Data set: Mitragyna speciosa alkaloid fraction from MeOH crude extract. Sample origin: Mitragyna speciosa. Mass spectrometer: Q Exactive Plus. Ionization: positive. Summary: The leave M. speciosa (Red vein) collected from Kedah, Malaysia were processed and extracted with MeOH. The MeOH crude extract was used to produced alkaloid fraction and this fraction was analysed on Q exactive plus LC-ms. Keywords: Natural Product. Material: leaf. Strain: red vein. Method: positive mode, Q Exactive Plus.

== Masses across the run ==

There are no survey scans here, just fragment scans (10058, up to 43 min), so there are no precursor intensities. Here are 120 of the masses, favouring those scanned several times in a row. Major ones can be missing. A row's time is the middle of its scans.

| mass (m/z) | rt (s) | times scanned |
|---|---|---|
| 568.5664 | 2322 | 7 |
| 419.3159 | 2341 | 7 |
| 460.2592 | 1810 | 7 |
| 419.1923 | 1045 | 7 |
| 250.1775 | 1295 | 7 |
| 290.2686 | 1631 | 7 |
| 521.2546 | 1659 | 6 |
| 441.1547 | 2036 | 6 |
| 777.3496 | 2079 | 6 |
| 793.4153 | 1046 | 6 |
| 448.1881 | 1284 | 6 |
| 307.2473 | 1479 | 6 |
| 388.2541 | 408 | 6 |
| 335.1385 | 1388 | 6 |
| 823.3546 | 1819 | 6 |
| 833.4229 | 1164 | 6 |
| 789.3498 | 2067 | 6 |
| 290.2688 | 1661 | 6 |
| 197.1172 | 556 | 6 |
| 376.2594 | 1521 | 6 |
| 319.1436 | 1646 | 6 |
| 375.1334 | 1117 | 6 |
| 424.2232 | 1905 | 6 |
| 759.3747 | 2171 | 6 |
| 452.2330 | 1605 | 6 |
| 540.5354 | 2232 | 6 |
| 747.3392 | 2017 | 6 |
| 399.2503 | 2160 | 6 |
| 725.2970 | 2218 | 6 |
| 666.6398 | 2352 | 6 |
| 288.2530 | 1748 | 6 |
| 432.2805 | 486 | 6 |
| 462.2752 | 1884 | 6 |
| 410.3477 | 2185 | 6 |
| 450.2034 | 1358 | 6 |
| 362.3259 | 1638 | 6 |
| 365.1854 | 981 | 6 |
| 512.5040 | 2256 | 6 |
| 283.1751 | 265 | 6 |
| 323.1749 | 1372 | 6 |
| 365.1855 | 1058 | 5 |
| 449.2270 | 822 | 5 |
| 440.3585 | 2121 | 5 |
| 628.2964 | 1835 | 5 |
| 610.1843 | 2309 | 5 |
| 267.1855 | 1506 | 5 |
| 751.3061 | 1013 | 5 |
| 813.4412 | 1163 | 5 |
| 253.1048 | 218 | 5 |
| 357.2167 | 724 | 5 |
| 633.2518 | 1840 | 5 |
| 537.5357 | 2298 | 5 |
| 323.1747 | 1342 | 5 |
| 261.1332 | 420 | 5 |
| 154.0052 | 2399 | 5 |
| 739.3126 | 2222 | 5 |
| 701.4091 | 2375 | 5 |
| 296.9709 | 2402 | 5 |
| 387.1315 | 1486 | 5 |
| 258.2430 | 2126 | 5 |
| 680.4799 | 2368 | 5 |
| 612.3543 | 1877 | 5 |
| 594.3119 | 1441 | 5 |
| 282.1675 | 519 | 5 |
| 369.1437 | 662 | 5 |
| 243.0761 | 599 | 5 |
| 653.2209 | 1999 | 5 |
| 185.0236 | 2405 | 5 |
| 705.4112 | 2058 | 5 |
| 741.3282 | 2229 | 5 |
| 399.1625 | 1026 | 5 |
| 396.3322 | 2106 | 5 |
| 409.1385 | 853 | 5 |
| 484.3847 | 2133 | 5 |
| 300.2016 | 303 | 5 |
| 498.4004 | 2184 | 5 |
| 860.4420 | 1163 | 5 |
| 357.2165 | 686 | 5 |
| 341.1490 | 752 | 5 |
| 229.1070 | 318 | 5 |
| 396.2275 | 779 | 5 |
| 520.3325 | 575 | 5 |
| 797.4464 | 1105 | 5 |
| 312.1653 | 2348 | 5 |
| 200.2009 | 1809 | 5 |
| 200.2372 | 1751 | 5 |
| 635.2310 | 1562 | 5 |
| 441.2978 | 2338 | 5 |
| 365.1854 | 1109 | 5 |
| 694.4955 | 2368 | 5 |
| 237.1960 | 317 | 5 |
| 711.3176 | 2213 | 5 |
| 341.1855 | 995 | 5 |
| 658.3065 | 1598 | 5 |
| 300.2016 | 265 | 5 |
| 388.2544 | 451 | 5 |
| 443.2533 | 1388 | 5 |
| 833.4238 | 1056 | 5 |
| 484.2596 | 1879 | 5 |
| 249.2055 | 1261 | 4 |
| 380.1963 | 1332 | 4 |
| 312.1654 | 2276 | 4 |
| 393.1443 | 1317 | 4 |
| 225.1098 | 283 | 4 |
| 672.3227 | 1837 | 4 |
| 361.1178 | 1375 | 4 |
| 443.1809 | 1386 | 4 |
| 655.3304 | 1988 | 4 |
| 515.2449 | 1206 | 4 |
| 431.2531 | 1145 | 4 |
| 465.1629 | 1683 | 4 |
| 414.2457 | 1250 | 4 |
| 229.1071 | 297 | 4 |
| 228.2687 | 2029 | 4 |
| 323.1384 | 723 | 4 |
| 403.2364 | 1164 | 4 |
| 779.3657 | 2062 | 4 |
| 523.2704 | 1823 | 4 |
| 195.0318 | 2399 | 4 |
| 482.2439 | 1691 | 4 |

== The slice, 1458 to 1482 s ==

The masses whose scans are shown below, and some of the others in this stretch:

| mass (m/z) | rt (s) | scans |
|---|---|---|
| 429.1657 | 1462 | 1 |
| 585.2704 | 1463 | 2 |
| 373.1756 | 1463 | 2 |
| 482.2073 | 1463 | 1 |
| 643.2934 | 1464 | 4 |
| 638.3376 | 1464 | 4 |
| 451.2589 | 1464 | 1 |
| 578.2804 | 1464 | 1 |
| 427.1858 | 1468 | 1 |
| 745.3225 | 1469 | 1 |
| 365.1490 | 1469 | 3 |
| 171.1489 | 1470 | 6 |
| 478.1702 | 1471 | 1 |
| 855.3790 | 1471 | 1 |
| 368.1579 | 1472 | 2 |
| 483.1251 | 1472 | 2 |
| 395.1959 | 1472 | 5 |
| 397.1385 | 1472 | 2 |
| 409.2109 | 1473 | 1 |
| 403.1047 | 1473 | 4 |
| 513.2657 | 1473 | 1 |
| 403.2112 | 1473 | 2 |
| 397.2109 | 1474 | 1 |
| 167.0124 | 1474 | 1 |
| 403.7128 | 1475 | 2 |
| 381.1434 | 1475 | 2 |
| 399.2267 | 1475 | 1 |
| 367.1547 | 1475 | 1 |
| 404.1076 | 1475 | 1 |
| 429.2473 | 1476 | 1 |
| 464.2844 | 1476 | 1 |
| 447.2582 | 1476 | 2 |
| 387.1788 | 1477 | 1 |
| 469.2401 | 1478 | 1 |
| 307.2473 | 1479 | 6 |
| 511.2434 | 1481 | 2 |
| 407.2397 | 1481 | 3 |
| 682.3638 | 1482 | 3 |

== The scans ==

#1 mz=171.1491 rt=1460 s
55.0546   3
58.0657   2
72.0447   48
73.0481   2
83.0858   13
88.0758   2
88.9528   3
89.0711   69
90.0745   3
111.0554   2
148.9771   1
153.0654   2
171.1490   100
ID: Likely formula C9H18N2O ([M+H]+, ion C9H19N2O+). (p = 0.89).
Chance of each structure for C9H18N2O [M+H]+: 3-Cyclohexyl-1,1-dimethylurea, CN(C)C(=O)NC1CCCCC1 14%; something else 86%
Peak formulas, by exact mass: m/z 55.0546 C4H7+; m/z 72.0447 C3H6NO+ (C6H13N lost); m/z 83.0858 C6H11+ (C3H8N2O lost); m/z 89.0711 C3H9N2O+ (C6H10 lost); m/z 171.1490 precursor

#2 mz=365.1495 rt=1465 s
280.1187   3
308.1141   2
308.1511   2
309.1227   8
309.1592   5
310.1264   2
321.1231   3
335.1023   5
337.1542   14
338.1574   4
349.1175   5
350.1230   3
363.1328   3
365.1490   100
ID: Likely formula C21H20N2O4 ([M+H]+, ion C21H21N2O4+). (p = 0.98).
Peak formulas, by exact mass: m/z 308.1141 C18H16N2O3+•; m/z 308.1511 C19H20N2O2+•; m/z 309.1227 C18H17N2O3+ (C3H4O lost); m/z 309.1592 C19H21N2O2+ (C2O2 lost); m/z 321.1231 C19H17N2O3+ (C2H4O lost); m/z 335.1023 C19H15N2O4+ (C2H6 lost); m/z 337.1542 C20H21N2O3+ (CO lost); m/z 349.1175 C20H17N2O4+ (CH4 lost); m/z 365.1490 precursor

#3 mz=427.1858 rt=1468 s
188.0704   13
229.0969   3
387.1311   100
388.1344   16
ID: Composition C23H27N2O6+; not identified further. This ion alone may not settle the call. Much of the strong signal is not assigned to this ion.

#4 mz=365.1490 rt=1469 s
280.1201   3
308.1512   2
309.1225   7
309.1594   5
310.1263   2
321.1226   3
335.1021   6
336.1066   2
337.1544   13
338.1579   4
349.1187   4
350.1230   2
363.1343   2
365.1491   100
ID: Likely formula C21H20N2O4 ([M+H]+, ion C21H21N2O4+). (p = 0.98).
Peak formulas, by exact mass: m/z 280.1201 C17H16N2O2+•; m/z 308.1512 C19H20N2O2+•; m/z 309.1225 C18H17N2O3+ (C3H4O lost); m/z 309.1594 C19H21N2O2+ (C2O2 lost); m/z 321.1226 C19H17N2O3+ (C2H4O lost); m/z 335.1021 C19H15N2O4+ (C2H6 lost); m/z 337.1544 C20H21N2O3+ (CO lost); m/z 349.1187 C20H17N2O4+ (CH4 lost); m/z 365.1491 precursor

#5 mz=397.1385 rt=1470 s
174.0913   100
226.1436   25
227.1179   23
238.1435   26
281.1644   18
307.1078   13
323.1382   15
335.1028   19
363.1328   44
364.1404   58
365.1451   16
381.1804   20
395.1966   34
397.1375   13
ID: Probably not a sample metabolite as such: calcium adduct ion, CaC15H28NO7Na+. (p = 0.59)

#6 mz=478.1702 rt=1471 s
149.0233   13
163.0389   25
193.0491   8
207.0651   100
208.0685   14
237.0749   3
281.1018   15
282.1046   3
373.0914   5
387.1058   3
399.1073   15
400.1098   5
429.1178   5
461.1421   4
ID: Ion formula probably C23H28NO10+. (p = 0.77).
Peak formulas, by exact mass: m/z 149.0233 C8H5O3+; m/z 163.0389 C9H7O3+; m/z 193.0491 C10H9O4+; m/z 207.0651 C11H11O4+; m/z 281.1018 C14H17O6+; m/z 373.0914 C19H17O8+; m/z 399.1073 C21H19O8+; m/z 429.1178 C22H21O9+; m/z 461.1421 C23H25O10+ (NH3 lost)

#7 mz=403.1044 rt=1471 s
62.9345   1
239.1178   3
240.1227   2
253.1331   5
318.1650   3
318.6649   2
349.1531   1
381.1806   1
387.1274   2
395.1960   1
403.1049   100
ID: Ion formula probably C21H20KN2O4+. This ion alone may not settle the call.

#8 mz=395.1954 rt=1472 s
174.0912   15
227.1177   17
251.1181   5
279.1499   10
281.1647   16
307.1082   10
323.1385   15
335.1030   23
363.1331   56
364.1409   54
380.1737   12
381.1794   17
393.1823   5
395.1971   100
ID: Likely formula C23H26N2O4 ([M+H]+, ion C23H27N2O4+).

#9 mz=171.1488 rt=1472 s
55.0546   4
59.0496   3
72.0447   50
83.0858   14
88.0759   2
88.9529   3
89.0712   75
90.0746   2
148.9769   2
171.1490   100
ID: Likely formula C9H18N2O ([M+H]+, ion C9H19N2O+). (p = 0.89).
Chance of each structure for C9H18N2O [M+H]+: 3-Cyclohexyl-1,1-dimethylurea, CN(C)C(=O)NC1CCCCC1 14%; something else 86%
Peak formulas, by exact mass: m/z 55.0546 C4H7+; m/z 72.0447 C3H6NO+ (C6H13N lost); m/z 83.0858 C6H11+ (C3H8N2O lost); m/z 89.0712 C3H9N2O+ (C6H10 lost); m/z 171.1490 precursor

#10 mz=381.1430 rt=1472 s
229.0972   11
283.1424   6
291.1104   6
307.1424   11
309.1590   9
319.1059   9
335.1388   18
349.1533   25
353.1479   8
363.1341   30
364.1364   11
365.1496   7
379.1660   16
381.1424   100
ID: Precursor loses H2O to 363.1341, CO to 353.1479, CH2O2 to 335.1388, C2H2O3 to 307.1424. No formula scored well. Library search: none.

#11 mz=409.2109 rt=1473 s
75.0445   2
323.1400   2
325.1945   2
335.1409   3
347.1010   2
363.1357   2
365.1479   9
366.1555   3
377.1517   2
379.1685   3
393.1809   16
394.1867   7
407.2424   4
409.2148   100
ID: Ion formula probably C24H29N2O4+. (p = 0.63).
Peak formulas, by exact mass: m/z 75.0445 C3H7O2+; m/z 323.1400 C19H19N2O3+ (C5H10O lost); m/z 335.1409 C20H19N2O3+ (C4H10O lost); m/z 365.1479 C21H21N2O4+ (C3H8 lost); m/z 366.1555 C21H22N2O4+•; m/z 393.1809 C23H25N2O4+ (CH4 lost); m/z 409.2148 precursor

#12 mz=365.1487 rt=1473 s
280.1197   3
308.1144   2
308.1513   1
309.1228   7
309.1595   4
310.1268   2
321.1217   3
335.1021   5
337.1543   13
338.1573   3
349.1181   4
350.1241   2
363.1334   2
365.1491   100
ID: Likely formula C21H20N2O4 ([M+H]+, ion C21H21N2O4+). (p = 0.98).
Peak formulas, by exact mass: m/z 280.1197 C17H16N2O2+•; m/z 308.1144 C18H16N2O3+•; m/z 308.1513 C19H20N2O2+•; m/z 309.1228 C18H17N2O3+ (C3H4O lost); m/z 309.1595 C19H21N2O2+ (C2O2 lost); m/z 321.1217 C19H17N2O3+ (C2H4O lost); m/z 335.1021 C19H15N2O4+ (C2H6 lost); m/z 337.1543 C20H21N2O3+ (CO lost); m/z 349.1181 C20H17N2O4+ (CH4 lost); m/z 365.1491 precursor

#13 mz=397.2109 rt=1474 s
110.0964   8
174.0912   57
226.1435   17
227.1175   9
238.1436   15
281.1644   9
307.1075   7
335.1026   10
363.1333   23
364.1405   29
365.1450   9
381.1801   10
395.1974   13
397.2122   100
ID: Likely formula C23H28N2O4 ([M+H]+, ion C23H29N2O4+). (p = 0.91).
Chance of each structure for C23H28N2O4 [M+H]+: Paynantheine, C=CC1CN2CCc3c([nH]c4cccc(OC)c34)C2CC1C(=COC)C(=O)OC 44%; something else 56%
Peak formulas, by exact mass: m/z 110.0964 C7H12N+; m/z 174.0912 C11H12NO+; m/z 226.1435 C12H20NO3+; m/z 227.1175 C14H15N2O+; m/z 238.1436 C13H20NO3+; m/z 281.1644 C18H21N2O+; m/z 381.1801 C22H25N2O4+ (CH4 lost); m/z 397.2122 precursor

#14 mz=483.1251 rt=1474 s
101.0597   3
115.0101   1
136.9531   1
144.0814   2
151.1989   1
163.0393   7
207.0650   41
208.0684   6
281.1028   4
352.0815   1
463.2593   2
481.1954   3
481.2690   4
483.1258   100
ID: Ion formula probably C23H24NaO10+. This ion alone may not settle the call. (p = 0.75).
Peak formulas, by exact mass: m/z 101.0597 C5H9O2+; m/z 163.0393 C9H7O3+; m/z 207.0650 C11H11O4+; m/z 281.1028 C14H17O6+; m/z 483.1258 precursor

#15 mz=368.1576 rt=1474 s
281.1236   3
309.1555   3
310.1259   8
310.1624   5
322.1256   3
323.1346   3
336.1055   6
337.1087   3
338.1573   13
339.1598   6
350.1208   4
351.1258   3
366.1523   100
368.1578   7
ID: Likely metal adduct ion. (p = 0.54)

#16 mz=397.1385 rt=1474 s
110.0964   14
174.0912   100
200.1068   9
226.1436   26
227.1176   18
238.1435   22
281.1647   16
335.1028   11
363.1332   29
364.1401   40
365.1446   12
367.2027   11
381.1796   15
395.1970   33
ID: Probably not a sample metabolite as such: calcium adduct ion, CaC15H28NO7Na+. (p = 0.59)

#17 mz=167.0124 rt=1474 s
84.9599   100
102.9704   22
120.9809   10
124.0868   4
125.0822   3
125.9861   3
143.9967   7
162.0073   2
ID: Likely inorganic or metal-containing ion. (p = 0.80)

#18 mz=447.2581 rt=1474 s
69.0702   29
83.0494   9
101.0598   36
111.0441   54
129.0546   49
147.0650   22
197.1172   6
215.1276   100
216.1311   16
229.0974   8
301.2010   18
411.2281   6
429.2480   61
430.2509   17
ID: Likely formula C22H38O9 ([M+H]+, ion C22H39O9+). (p = 0.93).
Peak formulas, by exact mass: m/z 69.0702 C5H9+; m/z 83.0494 C5H7O+; m/z 101.0598 C5H9O2+; m/z 111.0441 C6H7O2+; m/z 129.0546 C6H9O3+; m/z 147.0650 C6H11O4+; m/z 197.1172 C11H17O3+; m/z 215.1276 C11H19O4+; m/z 301.2010 C16H29O5+; m/z 429.2480 C22H37O8+ (H2O lost)

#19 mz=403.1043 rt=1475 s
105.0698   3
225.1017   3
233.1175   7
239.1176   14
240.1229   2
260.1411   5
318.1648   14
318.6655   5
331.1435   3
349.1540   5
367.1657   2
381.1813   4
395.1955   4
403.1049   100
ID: Ion formula probably C21H20KN2O4+. This ion alone may not settle the call.

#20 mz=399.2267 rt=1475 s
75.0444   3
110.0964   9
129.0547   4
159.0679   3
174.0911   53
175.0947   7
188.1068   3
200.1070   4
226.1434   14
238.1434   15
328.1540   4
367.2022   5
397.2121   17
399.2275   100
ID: C23H30N2O4, [M+H]+: Mitragynine or an isomer (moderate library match). CCC1CN2CCc3c([nH]c4cccc(OC)c34)C2CC1C(=COC)C(=O)OC. Belongs to Alkaloids and derivatives / Corynanthean-type alkaloids.
Peak formulas, by exact mass: m/z 110.0964 C7H12N+; m/z 129.0547 C6H9O3+; m/z 174.0911 C11H12NO+; m/z 188.1068 C12H14NO+; m/z 200.1070 C13H14NO+; m/z 226.1434 C12H20NO3+; m/z 238.1434 C13H20NO3+; m/z 328.1540 C19H22NO4+ (C4H9N lost); m/z 367.2022 C22H27N2O3+ (CH4O lost); m/z 399.2275 precursor

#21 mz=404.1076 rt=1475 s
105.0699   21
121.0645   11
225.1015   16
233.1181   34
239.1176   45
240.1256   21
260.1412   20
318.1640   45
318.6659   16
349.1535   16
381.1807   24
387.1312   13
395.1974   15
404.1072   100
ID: Low-mass fragments fit 105.0699 C8H9+. No formula scored well. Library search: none.

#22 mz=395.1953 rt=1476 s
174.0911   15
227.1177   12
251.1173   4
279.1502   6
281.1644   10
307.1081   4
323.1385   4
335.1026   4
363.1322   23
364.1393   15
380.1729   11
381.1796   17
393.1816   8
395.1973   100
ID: Likely formula C23H26N2O4 ([M+H]+, ion C23H27N2O4+). (p = 0.83).
Peak formulas, by exact mass: m/z 174.0911 C11H12NO+; m/z 227.1177 C14H15N2O+; m/z 251.1173 C16H15N2O+; m/z 279.1502 C18H19N2O+; m/z 281.1644 C18H21N2O+; m/z 307.1081 C18H15N2O3+ (C5H12O lost); m/z 323.1385 C19H19N2O3+ (C4H8O lost); m/z 380.1729 C22H24N2O4+•; m/z 381.1796 C22H25N2O4+ (CH2 lost); m/z 395.1973 precursor

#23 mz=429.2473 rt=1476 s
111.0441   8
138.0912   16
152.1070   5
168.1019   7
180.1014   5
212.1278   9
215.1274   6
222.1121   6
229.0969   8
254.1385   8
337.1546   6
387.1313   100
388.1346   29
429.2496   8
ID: Ion formula probably C22H37O8+. This ion alone may not settle the call. Much of the strong signal is not assigned to this ion.

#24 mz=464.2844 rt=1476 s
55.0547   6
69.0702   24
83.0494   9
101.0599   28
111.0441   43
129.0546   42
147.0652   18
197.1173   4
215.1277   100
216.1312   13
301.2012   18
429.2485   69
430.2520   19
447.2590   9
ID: Elutes with scan 18, and the two masses fit one molecule, C22H38O9, as [M+H]+ there and [M+NH4]+ here. That would make the ion C22H42NO9+.
Peak formulas, by exact mass: m/z 55.0547 C4H7+; m/z 69.0702 C5H9+; m/z 83.0494 C5H7O+; m/z 101.0599 C5H9O2+; m/z 111.0441 C6H7O2+; m/z 129.0546 C6H9O3+; m/z 147.0652 C6H11O4+; m/z 197.1173 C11H17O3+; m/z 215.1277 C11H19O4+; m/z 301.2012 C16H29O5+; m/z 429.2485 C22H37O8+ (H2O + NH3 lost); m/z 447.2590 C22H39O9+ (NH3 lost)

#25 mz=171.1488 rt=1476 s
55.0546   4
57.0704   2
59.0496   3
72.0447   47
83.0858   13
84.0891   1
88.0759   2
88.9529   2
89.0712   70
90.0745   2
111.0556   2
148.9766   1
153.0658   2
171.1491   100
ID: Likely formula C9H18N2O ([M+H]+, ion C9H19N2O+). (p = 0.89).
Chance of each structure for C9H18N2O [M+H]+: 3-Cyclohexyl-1,1-dimethylurea, CN(C)C(=O)NC1CCCCC1 14%; something else 86%
Peak formulas, by exact mass: m/z 55.0546 C4H7+; m/z 59.0496 C3H7O+; m/z 72.0447 C3H6NO+ (C6H13N lost); m/z 83.0858 C6H11+ (C3H8N2O lost); m/z 89.0712 C3H9N2O+ (C6H10 lost); m/z 171.1491 precursor

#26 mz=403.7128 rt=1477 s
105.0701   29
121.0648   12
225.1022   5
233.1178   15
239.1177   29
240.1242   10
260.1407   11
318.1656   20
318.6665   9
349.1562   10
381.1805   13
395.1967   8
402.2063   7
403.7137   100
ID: Low-mass fragments fit 105.0701 C8H9+. No formula scored well. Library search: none.

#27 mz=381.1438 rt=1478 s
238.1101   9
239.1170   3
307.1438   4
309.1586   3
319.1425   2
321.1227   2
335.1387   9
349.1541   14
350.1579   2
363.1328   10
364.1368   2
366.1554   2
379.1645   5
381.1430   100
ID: Ion formula probably C21H21N2O5+. (p = 0.56).
Peak formulas, by exact mass: m/z 238.1101 C15H14N2O+•; m/z 239.1170 C15H15N2O+; m/z 307.1438 C19H19N2O2+ (C2H2O3 lost); m/z 309.1586 C19H21N2O2+ (C2O3 lost); m/z 319.1425 C20H19N2O2+ (CH2O3 lost); m/z 321.1227 C19H17N2O3+ (C2H4O2 lost); m/z 335.1387 C20H19N2O3+ (CH2O2 lost); m/z 363.1328 C21H19N2O4+ (H2O lost); m/z 381.1430 precursor

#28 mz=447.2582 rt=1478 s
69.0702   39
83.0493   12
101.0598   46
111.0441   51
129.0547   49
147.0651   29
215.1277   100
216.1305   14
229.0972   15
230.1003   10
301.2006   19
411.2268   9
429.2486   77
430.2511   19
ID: Likely formula C22H38O9 ([M+H]+, ion C22H39O9+). (p = 0.92).
Peak formulas, by exact mass: m/z 69.0702 C5H9+; m/z 83.0493 C5H7O+; m/z 101.0598 C5H9O2+; m/z 111.0441 C6H7O2+; m/z 129.0547 C6H9O3+; m/z 147.0651 C6H11O4+; m/z 215.1277 C11H19O4+; m/z 301.2006 C16H29O5+; m/z 429.2486 C22H37O8+ (H2O lost)

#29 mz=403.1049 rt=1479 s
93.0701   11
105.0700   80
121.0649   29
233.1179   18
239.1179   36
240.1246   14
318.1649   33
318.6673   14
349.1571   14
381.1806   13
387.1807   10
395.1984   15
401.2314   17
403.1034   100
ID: Likely formula C21H20N2O4 ([M+K]+, ion C21H20KN2O4+). This ion alone may not settle the call. (p = 0.87).
Peak formulas, by exact mass: m/z 93.0701 C7H9+; m/z 105.0700 C8H9+; m/z 121.0649 C8H9O+; m/z 233.1179 C14H17O3+; m/z 239.1179 C15H15N2O+; m/z 403.1034 precursor

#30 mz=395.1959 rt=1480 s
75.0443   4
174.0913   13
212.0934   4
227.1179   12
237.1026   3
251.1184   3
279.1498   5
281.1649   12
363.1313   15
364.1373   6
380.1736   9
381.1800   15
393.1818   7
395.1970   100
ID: Likely formula C23H26N2O4 ([M+H]+, ion C23H27N2O4+). (p = 0.86).
Peak formulas, by exact mass: m/z 75.0443 C3H7O2+; m/z 174.0913 C11H12NO+; m/z 212.0934 C13H12N2O+•; m/z 227.1179 C14H15N2O+; m/z 237.1026 C15H13N2O+; m/z 251.1184 C16H15N2O+; m/z 279.1498 C18H19N2O+; m/z 281.1649 C18H21N2O+; m/z 380.1736 C22H24N2O4+•; m/z 381.1800 C22H25N2O4+ (CH2 lost); m/z 395.1970 precursor

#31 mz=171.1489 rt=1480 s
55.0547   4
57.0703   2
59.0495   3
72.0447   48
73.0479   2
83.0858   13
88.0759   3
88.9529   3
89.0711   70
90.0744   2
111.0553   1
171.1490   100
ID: Likely formula C9H18N2O ([M+H]+, ion C9H19N2O+). (p = 0.89).
Chance of each structure for C9H18N2O [M+H]+: 3-Cyclohexyl-1,1-dimethylurea, CN(C)C(=O)NC1CCCCC1 14%; something else 86%
Peak formulas, by exact mass: m/z 55.0547 C4H7+; m/z 59.0495 C3H7O+; m/z 72.0447 C3H6NO+ (C6H13N lost); m/z 83.0858 C6H11+ (C3H8N2O lost); m/z 88.0759 C4H10NO+ (C5H9N lost); m/z 89.0711 C3H9N2O+ (C6H10 lost); m/z 171.1490 precursor

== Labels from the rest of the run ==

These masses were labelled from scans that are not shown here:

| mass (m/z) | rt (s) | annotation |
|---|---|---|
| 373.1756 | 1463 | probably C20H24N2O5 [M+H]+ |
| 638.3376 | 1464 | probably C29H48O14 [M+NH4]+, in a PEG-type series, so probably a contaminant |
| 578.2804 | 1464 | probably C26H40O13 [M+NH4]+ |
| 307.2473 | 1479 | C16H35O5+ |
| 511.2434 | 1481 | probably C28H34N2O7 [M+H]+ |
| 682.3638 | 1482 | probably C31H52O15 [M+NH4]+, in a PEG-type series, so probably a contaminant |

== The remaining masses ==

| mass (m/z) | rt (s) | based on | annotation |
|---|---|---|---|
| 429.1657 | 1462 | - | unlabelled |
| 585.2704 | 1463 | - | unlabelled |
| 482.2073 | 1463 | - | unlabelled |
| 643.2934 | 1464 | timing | probably [M+Na]+ of the molecule that gives 638.3376 (C29H48O14), in a PEG-type series, so probably a contaminant |
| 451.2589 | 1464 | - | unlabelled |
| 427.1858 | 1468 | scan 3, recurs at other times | probably C23H27N2O6+ (the spectrum may be mixed) (perhaps background, or a peak's tail) |
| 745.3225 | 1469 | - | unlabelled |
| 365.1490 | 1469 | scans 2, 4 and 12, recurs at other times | probably C21H20N2O4 [M+H]+ (perhaps background, or a peak's tail) |
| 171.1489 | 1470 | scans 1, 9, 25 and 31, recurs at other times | probably C9H18N2O [M+H]+ (perhaps background, or a peak's tail) |
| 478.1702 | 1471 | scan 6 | tentatively C23H28NO10+ |
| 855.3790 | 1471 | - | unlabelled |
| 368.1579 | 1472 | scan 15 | probably a metal adduct ion |
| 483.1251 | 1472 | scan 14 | tentatively C23H24NaO10+ |
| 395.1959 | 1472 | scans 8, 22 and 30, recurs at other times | probably C23H26N2O4 [M+H]+ (perhaps background, or a peak's tail) |
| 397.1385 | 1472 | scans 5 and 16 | probably a calcium adduct ion |
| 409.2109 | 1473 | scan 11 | tentatively C24H29N2O4+ |
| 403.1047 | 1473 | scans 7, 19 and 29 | probably C21H20N2O4 [M+K]+ |
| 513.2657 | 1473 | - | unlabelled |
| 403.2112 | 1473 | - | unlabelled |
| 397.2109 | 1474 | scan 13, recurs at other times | probably C23H28N2O4 [M+H]+ (perhaps background, or a peak's tail) |
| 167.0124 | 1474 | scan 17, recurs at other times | probably an inorganic or metal-containing ion (perhaps background, or a peak's tail) |
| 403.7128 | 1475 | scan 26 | unlabelled |
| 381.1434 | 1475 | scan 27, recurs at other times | tentatively C21H21N2O5+ (perhaps background, or a peak's tail) |
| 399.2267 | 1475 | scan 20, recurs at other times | tentatively Mitragynine or an isomer, C23H30N2O4 [M+H]+ (perhaps background, or a peak's tail) |
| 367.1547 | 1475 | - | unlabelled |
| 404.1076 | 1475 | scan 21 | unlabelled |
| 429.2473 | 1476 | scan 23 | tentatively C22H37O8+ (the spectrum may be mixed) |
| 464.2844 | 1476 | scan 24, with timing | probably [M+NH4]+ of the molecule that gives 447.2582 (C22H38O9) |
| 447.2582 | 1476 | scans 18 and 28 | probably C22H38O9 [M+H]+ |
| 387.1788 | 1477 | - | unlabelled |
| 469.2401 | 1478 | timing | probably [M+Na]+ of the molecule that gives 447.2582 (C22H38O9) |
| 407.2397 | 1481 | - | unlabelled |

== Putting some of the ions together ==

- At 1464 s, 2 masses probably come from one molecule, C29H48O14, in a PEG-type series, so probably a contaminant: 638.3376 [M+NH4]+ and 643.2934 [M+Na]+.
- At 1476 s, 3 masses probably come from one molecule, C22H38O9: 447.2582 [M+H]+, 469.2401 [M+Na]+ and 464.2844 [M+NH4]+.